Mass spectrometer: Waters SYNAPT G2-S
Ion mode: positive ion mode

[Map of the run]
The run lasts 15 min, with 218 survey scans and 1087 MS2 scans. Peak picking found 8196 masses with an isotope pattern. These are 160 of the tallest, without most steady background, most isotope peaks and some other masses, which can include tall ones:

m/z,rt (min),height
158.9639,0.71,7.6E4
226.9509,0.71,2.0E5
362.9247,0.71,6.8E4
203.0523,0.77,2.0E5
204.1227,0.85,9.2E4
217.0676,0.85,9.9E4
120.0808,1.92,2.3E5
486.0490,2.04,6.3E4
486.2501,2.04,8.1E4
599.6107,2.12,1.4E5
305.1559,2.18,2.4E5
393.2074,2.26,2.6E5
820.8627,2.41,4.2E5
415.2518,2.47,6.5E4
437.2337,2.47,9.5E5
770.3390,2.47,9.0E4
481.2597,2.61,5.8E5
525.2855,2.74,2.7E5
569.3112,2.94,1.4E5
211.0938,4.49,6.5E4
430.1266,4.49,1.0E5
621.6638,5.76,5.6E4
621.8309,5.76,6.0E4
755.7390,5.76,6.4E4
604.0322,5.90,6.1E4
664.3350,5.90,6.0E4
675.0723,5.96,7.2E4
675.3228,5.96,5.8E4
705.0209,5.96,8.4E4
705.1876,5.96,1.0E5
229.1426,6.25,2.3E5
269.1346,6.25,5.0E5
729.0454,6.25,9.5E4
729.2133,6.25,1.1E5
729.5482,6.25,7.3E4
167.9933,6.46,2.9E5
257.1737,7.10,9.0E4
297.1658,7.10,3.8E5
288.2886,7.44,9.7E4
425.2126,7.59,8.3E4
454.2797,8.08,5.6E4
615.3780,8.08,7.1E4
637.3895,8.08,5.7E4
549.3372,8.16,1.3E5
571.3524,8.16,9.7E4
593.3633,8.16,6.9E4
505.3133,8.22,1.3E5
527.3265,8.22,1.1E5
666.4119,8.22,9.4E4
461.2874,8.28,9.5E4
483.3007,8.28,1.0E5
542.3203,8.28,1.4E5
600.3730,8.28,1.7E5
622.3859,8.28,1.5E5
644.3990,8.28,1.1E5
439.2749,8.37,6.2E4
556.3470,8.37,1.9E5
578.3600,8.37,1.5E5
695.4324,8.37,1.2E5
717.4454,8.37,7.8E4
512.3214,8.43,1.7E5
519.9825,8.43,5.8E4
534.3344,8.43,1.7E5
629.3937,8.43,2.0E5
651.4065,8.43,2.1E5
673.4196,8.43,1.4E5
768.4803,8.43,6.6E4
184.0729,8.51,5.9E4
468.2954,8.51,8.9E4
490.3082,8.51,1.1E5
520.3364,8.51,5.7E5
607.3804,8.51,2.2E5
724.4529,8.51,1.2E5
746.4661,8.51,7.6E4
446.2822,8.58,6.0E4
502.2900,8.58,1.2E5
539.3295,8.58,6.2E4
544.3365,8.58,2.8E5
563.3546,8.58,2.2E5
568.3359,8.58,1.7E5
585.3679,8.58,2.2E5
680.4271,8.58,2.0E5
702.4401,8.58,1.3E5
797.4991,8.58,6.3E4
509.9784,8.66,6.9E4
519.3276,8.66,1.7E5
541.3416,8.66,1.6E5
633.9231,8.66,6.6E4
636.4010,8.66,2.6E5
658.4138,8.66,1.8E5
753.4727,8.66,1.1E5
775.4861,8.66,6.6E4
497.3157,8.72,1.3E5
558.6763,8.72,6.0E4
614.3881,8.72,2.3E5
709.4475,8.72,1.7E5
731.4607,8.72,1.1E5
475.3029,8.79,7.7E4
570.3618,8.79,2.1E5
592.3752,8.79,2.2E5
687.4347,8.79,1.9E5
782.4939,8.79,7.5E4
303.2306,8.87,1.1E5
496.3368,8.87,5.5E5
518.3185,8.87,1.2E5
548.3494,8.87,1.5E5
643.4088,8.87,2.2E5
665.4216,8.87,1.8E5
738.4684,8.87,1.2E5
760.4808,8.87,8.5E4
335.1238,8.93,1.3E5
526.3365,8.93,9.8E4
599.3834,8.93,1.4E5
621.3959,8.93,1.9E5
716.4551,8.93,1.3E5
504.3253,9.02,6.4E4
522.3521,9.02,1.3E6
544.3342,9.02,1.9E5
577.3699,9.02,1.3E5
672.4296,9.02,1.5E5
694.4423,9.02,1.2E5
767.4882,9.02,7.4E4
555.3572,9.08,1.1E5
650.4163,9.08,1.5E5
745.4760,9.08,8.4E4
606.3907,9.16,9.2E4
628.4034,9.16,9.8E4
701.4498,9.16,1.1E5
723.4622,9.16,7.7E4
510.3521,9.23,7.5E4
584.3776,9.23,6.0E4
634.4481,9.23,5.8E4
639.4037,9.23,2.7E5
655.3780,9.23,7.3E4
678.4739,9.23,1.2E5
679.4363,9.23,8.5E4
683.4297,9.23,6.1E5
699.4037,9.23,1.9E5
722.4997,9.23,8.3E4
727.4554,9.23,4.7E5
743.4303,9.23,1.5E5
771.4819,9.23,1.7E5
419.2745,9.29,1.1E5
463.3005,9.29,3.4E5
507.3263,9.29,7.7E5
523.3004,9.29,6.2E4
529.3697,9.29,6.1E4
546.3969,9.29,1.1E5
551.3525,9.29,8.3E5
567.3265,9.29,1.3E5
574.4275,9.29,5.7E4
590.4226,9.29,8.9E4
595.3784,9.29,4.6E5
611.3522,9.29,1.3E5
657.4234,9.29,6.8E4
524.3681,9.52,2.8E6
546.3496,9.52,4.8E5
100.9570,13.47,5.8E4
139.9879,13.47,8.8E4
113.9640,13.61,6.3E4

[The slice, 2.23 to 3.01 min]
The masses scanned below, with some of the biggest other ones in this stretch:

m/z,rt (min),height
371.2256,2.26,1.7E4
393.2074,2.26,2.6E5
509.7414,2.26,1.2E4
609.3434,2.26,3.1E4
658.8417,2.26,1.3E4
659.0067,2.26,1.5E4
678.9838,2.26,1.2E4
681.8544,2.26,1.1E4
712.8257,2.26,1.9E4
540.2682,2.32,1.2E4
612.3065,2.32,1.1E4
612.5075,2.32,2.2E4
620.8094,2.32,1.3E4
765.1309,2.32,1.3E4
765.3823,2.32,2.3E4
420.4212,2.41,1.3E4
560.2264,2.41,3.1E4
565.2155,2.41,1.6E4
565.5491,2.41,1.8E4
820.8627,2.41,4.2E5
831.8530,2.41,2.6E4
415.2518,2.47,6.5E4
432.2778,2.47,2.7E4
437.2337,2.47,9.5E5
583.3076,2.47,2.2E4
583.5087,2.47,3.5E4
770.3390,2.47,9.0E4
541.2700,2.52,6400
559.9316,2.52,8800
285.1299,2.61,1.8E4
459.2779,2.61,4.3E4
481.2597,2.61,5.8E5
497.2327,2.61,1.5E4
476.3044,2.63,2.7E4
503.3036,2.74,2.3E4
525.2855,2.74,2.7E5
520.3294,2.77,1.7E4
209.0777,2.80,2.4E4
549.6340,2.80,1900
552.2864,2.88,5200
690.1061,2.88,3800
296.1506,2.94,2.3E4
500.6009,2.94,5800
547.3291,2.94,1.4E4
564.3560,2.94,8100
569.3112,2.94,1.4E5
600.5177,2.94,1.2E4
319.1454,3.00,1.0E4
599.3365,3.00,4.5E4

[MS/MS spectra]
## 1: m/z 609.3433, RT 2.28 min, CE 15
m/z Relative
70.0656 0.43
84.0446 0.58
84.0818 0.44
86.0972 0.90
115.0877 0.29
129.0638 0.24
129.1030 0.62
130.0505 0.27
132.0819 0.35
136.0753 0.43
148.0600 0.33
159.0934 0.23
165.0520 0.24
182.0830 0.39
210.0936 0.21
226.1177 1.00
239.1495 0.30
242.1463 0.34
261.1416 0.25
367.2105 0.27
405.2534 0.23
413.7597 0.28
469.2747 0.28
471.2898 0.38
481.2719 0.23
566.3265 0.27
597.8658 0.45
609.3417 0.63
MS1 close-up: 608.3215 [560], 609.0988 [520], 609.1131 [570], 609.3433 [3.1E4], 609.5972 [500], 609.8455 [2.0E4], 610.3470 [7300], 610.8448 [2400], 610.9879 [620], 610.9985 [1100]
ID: No formula scored well. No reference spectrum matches.

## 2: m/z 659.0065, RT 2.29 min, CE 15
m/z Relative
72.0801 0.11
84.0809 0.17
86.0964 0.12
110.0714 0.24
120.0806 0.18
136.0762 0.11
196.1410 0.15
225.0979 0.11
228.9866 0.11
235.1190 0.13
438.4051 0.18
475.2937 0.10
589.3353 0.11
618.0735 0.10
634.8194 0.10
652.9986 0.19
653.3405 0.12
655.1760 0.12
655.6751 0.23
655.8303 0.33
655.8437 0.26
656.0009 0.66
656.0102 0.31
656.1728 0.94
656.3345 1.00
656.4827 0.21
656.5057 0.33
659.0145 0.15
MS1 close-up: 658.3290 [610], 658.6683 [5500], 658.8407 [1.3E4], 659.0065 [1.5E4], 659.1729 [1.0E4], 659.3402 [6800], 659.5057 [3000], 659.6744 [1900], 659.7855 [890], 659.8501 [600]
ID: No formula scored well. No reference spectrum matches. The spectrum may be mixed.

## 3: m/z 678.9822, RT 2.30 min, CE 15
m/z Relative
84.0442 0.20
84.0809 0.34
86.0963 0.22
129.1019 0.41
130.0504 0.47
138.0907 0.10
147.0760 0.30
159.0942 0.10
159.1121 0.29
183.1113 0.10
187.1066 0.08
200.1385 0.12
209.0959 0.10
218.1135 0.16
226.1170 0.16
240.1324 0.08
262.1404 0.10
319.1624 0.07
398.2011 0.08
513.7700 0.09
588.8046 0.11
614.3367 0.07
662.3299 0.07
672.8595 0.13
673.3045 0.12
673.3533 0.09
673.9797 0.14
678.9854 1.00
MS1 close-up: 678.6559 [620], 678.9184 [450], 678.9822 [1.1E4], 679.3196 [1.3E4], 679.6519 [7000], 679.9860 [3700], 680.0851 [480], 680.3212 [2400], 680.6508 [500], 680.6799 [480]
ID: No formula scored well. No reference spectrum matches. The spectrum may be mixed.

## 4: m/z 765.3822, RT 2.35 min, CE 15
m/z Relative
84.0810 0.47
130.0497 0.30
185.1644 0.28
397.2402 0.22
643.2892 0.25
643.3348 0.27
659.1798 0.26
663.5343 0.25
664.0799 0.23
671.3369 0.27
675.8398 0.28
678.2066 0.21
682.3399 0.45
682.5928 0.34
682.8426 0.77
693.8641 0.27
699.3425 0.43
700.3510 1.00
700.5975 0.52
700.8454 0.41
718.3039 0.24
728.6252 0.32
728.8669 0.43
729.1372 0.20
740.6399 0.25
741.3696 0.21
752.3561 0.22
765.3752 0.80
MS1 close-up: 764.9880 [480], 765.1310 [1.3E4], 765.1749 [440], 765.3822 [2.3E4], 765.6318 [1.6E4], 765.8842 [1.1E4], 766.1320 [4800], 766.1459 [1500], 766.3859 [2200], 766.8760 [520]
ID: No formula scored well. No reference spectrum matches. The spectrum may be mixed.

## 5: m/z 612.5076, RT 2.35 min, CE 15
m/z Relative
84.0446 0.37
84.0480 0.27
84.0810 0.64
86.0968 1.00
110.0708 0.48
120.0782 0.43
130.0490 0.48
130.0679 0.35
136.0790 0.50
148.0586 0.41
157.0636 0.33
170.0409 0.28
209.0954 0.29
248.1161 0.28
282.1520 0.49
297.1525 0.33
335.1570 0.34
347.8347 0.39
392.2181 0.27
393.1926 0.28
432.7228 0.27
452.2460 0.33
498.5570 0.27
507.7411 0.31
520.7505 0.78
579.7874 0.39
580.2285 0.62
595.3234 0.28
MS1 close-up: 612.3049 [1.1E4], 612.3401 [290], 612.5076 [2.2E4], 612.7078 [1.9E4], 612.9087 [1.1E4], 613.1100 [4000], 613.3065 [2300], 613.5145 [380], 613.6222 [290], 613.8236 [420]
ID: No formula scored well. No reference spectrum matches. The spectrum may be mixed.

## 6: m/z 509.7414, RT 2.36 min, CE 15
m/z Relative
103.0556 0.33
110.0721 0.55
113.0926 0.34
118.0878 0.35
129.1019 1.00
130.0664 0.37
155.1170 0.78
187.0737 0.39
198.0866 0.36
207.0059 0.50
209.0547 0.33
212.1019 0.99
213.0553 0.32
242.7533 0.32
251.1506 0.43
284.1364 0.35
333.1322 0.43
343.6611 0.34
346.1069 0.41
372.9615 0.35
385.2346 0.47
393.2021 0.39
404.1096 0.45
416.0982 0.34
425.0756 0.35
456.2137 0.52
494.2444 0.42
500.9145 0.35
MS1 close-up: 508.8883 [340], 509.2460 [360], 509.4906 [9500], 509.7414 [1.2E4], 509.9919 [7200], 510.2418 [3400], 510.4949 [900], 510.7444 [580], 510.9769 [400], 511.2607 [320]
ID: No formula scored well. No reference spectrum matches. The spectrum may be mixed.

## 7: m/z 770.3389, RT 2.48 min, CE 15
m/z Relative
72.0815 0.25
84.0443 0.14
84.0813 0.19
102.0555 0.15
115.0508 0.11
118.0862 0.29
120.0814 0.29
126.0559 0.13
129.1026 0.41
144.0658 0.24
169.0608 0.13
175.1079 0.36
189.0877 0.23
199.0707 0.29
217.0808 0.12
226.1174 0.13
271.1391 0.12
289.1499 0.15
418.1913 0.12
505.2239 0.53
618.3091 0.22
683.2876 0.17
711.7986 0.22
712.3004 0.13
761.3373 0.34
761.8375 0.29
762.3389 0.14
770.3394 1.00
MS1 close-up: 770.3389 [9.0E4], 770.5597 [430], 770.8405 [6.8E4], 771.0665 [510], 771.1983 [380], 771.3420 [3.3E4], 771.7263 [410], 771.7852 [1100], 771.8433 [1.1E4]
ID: No formula scored well. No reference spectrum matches.

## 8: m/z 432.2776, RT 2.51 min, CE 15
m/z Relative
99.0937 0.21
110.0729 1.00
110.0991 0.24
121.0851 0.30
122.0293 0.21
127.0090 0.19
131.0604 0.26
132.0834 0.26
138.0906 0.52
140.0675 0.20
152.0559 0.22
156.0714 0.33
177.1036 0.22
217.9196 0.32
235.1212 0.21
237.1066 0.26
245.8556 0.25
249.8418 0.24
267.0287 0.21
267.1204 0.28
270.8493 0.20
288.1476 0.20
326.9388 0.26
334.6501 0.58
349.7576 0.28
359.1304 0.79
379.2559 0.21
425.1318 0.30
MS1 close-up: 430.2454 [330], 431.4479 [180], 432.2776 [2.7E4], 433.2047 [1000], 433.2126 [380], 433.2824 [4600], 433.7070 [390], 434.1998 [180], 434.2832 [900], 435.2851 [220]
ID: Ion formula probably C18H42NO10+. This ion alone may not settle the call. Some main peaks are unassigned, so the spectrum may be mixed.

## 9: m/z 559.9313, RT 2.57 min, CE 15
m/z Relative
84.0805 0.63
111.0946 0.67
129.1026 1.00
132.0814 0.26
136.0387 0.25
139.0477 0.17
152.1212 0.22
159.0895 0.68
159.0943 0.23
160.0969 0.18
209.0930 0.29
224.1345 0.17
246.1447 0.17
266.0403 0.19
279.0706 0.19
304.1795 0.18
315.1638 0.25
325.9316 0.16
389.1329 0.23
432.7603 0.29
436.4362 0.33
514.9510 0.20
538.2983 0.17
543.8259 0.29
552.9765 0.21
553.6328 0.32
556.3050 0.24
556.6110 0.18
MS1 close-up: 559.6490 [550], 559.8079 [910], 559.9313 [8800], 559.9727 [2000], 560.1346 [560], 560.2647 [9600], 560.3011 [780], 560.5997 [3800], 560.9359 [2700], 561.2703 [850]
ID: No formula scored well. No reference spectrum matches. The spectrum may be mixed.

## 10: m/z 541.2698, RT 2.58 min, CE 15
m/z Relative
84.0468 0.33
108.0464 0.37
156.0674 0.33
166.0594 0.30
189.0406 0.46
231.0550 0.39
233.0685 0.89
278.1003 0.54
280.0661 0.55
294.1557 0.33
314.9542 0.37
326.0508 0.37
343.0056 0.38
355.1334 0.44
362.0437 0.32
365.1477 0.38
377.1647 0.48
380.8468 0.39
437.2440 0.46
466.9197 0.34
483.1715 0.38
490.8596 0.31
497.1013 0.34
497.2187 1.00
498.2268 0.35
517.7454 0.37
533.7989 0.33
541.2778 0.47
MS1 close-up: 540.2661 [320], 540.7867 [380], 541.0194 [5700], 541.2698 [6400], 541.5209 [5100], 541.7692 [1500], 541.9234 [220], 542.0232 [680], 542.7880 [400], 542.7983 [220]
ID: No formula scored well. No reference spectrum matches. The spectrum may be mixed.

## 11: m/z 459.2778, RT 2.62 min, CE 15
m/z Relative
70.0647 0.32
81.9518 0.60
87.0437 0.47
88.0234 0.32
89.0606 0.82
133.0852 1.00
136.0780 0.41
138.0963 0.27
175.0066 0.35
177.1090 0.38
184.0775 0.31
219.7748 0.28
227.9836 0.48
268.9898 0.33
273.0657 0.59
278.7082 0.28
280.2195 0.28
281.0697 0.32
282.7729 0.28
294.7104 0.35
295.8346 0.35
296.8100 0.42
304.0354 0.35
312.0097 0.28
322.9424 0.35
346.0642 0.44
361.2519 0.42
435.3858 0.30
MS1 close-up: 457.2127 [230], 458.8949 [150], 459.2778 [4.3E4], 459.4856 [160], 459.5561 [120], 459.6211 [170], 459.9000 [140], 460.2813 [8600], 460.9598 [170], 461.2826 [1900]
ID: No formula scored well. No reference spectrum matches.

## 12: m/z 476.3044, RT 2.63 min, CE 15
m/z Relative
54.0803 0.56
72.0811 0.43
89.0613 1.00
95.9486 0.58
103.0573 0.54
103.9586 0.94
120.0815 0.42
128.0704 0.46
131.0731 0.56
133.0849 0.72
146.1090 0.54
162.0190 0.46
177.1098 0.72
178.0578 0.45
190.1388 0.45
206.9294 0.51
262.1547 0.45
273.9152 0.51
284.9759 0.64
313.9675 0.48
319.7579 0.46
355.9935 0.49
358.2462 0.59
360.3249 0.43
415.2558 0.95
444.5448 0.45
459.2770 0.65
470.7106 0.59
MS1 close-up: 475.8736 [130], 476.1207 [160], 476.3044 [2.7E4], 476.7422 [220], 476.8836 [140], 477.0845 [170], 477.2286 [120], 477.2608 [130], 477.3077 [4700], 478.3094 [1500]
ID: Ion formula probably C20H46NO11+. Some main peaks are unassigned, so the spectrum may be mixed.

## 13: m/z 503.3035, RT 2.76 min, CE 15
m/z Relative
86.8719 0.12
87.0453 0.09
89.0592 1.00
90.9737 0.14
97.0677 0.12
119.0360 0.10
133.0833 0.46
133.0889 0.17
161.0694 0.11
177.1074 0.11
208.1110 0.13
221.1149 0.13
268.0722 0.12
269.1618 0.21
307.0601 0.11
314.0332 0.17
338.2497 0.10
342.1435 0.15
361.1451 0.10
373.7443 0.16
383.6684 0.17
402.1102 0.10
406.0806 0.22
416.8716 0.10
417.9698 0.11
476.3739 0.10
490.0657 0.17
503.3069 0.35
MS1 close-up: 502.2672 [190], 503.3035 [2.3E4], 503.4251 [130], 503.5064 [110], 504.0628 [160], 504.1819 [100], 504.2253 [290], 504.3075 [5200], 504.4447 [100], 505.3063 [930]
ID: Likely undecaethylene glycol, OCCOCCOCCOCCOCCOCCOCCOCCOCCOCCOCCO (C22H46O12, [M+H]+). Some main peaks are unassigned, so the spectrum may be mixed.

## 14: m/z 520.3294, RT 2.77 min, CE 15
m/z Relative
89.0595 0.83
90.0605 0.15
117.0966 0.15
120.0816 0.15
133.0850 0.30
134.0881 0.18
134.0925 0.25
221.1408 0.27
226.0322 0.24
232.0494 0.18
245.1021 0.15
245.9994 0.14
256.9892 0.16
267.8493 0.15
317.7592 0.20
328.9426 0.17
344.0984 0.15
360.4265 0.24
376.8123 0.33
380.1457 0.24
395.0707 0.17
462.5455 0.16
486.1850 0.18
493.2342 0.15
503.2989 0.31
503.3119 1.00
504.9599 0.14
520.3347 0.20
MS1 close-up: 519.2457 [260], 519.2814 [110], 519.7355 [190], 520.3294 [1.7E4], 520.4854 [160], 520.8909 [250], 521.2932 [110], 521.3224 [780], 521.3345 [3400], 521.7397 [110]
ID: Ion formula probably C22H50NO12+. Some main peaks are unassigned, so the spectrum may be mixed.

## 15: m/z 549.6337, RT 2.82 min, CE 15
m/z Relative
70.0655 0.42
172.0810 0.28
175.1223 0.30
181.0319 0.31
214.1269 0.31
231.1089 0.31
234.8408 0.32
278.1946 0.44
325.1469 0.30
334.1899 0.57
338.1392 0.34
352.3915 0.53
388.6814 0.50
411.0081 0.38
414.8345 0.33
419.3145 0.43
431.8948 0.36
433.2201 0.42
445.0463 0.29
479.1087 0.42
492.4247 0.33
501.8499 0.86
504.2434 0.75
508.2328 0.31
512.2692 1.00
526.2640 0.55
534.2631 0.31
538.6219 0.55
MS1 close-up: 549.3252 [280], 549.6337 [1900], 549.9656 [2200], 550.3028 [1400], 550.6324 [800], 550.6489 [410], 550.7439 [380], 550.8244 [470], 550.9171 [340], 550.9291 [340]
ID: No formula scored well. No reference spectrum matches. The spectrum may be mixed.

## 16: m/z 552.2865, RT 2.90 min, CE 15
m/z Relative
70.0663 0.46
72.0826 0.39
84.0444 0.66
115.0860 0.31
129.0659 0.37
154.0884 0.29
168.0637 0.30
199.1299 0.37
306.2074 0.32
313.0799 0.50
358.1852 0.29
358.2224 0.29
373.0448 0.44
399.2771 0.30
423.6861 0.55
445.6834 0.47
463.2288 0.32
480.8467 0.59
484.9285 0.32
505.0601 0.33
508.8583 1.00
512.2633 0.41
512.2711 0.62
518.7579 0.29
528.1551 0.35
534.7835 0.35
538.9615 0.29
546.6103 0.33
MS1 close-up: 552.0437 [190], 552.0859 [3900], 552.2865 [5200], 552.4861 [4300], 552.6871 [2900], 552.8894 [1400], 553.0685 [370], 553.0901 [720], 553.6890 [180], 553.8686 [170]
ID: No formula scored well. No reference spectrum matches. The spectrum may be mixed.

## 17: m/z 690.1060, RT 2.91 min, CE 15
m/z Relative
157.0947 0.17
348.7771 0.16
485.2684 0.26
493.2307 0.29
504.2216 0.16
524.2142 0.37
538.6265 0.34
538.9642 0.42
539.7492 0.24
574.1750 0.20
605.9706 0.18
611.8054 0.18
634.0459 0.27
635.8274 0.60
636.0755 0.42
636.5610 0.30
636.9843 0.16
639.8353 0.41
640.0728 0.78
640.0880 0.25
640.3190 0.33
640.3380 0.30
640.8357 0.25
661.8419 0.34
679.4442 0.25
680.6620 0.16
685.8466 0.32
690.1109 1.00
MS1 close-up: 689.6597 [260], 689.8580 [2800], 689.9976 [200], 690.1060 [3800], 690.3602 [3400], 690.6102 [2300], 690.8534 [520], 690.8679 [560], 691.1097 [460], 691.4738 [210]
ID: Precursor loses 3 H2O to 636.0755, C4H8 to 634.0459. No formula scored well. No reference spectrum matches. The spectrum may be mixed.

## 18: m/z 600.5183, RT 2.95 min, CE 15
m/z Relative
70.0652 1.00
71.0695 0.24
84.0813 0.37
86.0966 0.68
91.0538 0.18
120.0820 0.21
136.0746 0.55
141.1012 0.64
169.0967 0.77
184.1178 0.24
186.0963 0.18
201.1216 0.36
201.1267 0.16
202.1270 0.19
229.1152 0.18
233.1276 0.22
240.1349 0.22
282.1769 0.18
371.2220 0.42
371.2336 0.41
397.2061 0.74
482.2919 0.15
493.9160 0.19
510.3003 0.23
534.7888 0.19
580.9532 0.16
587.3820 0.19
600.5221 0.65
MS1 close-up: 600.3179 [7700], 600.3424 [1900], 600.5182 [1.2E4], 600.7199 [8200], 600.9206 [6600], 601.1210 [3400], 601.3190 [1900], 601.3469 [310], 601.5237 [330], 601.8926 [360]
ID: No formula scored well. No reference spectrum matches. The spectrum may be mixed.

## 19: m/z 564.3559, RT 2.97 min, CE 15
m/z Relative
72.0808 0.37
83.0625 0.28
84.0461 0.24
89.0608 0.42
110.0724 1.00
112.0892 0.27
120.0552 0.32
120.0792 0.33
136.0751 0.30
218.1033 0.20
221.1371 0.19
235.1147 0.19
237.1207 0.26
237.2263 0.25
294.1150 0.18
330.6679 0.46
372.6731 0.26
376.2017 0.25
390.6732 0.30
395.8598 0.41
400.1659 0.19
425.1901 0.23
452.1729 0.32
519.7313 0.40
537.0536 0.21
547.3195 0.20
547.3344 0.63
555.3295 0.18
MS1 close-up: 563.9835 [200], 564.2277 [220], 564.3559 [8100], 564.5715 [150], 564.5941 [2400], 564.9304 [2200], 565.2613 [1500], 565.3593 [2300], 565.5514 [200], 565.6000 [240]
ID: Ion formula probably C24H54NO13+. This scan alone may not settle the call. Some main peaks are unassigned, so the spectrum may be mixed.

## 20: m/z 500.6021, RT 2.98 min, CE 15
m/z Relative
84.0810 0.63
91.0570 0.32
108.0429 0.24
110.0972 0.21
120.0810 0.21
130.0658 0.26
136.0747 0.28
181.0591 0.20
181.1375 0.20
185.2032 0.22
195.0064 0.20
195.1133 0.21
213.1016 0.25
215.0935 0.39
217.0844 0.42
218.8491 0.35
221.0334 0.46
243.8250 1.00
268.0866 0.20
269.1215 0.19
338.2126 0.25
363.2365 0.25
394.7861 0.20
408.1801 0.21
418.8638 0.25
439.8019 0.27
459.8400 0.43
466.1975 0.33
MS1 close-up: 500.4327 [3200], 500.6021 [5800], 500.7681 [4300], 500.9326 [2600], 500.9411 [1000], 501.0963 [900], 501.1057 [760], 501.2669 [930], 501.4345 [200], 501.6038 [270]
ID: No formula scored well. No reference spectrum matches. The spectrum may be mixed.

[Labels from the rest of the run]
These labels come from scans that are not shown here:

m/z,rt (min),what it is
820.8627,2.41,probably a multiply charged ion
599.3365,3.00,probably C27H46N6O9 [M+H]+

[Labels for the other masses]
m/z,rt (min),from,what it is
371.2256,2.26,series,"likely a PEG-type polymer or detergent, in a series 44.026 Da apart in neutral mass"
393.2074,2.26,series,"likely a PEG-type polymer or detergent, in a series 44.026 Da apart in neutral mass"
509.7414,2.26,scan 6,unlabelled
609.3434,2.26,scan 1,unlabelled
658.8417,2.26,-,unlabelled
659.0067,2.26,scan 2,unlabelled
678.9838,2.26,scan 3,unlabelled
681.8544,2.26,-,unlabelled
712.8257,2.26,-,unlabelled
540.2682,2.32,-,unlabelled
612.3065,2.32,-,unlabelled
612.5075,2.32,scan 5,unlabelled
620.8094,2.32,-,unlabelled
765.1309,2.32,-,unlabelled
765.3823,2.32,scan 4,unlabelled
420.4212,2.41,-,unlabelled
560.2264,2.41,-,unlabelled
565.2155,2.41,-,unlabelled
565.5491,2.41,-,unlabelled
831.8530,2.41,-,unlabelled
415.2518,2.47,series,"likely a PEG-type polymer or detergent, in a series 44.026 Da apart in neutral mass"
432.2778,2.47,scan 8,tentatively C18H42NO10+ (the spectrum may be mixed)
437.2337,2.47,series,"likely a PEG-type polymer or detergent, in a series 44.026 Da apart in neutral mass"
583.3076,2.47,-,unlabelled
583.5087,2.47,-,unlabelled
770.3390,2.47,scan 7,unlabelled
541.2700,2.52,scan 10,unlabelled
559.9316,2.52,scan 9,unlabelled
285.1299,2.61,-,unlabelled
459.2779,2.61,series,"likely a PEG-type polymer or detergent, in a series 44.026 Da apart in neutral mass"
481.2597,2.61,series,"likely a PEG-type polymer or detergent, in a series 44.026 Da apart in neutral mass"
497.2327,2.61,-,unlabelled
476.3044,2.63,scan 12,tentatively C20H46NO11+ (the spectrum may be mixed)
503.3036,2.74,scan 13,"likely undecaethylene glycol, C22H46O12 [M+H]+ (the spectrum may be mixed), usually a lab contaminant"
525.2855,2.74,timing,"probably [M+Na]+ of the molecule that gives 503.3036 (likely undecaethylene glycol), usually a lab contaminant"
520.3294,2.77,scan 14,tentatively C22H50NO12+ (the spectrum may be mixed)
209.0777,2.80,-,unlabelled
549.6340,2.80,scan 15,unlabelled
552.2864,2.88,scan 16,unlabelled
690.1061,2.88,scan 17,unlabelled
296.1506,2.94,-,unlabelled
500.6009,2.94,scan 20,unlabelled
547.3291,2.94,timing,probably [M+H]+ of the molecule that gives 564.3560 (tentatively C24H50O13)
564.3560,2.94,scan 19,"tentatively C24H54NO13+ (the spectrum may be mixed), which with 547.3291 and 569.3112 fits [M+NH4]+ of C24H50O13"
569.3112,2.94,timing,probably [M+Na]+ of the molecule that gives 564.3560 (tentatively C24H50O13)
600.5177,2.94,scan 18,unlabelled
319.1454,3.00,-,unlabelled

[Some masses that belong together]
- At 2.74 min, 2 masses probably come from one molecule, likely undecaethylene glycol (C22H46O12), usually a lab contaminant: 503.3036 [M+H]+ and 525.2855 [M+Na]+.
- At 2.94 min, 3 masses probably come from one molecule, C24H50O13: 564.3560 [M+NH4]+, 547.3291 [M+H]+ and 569.3112 [M+Na]+.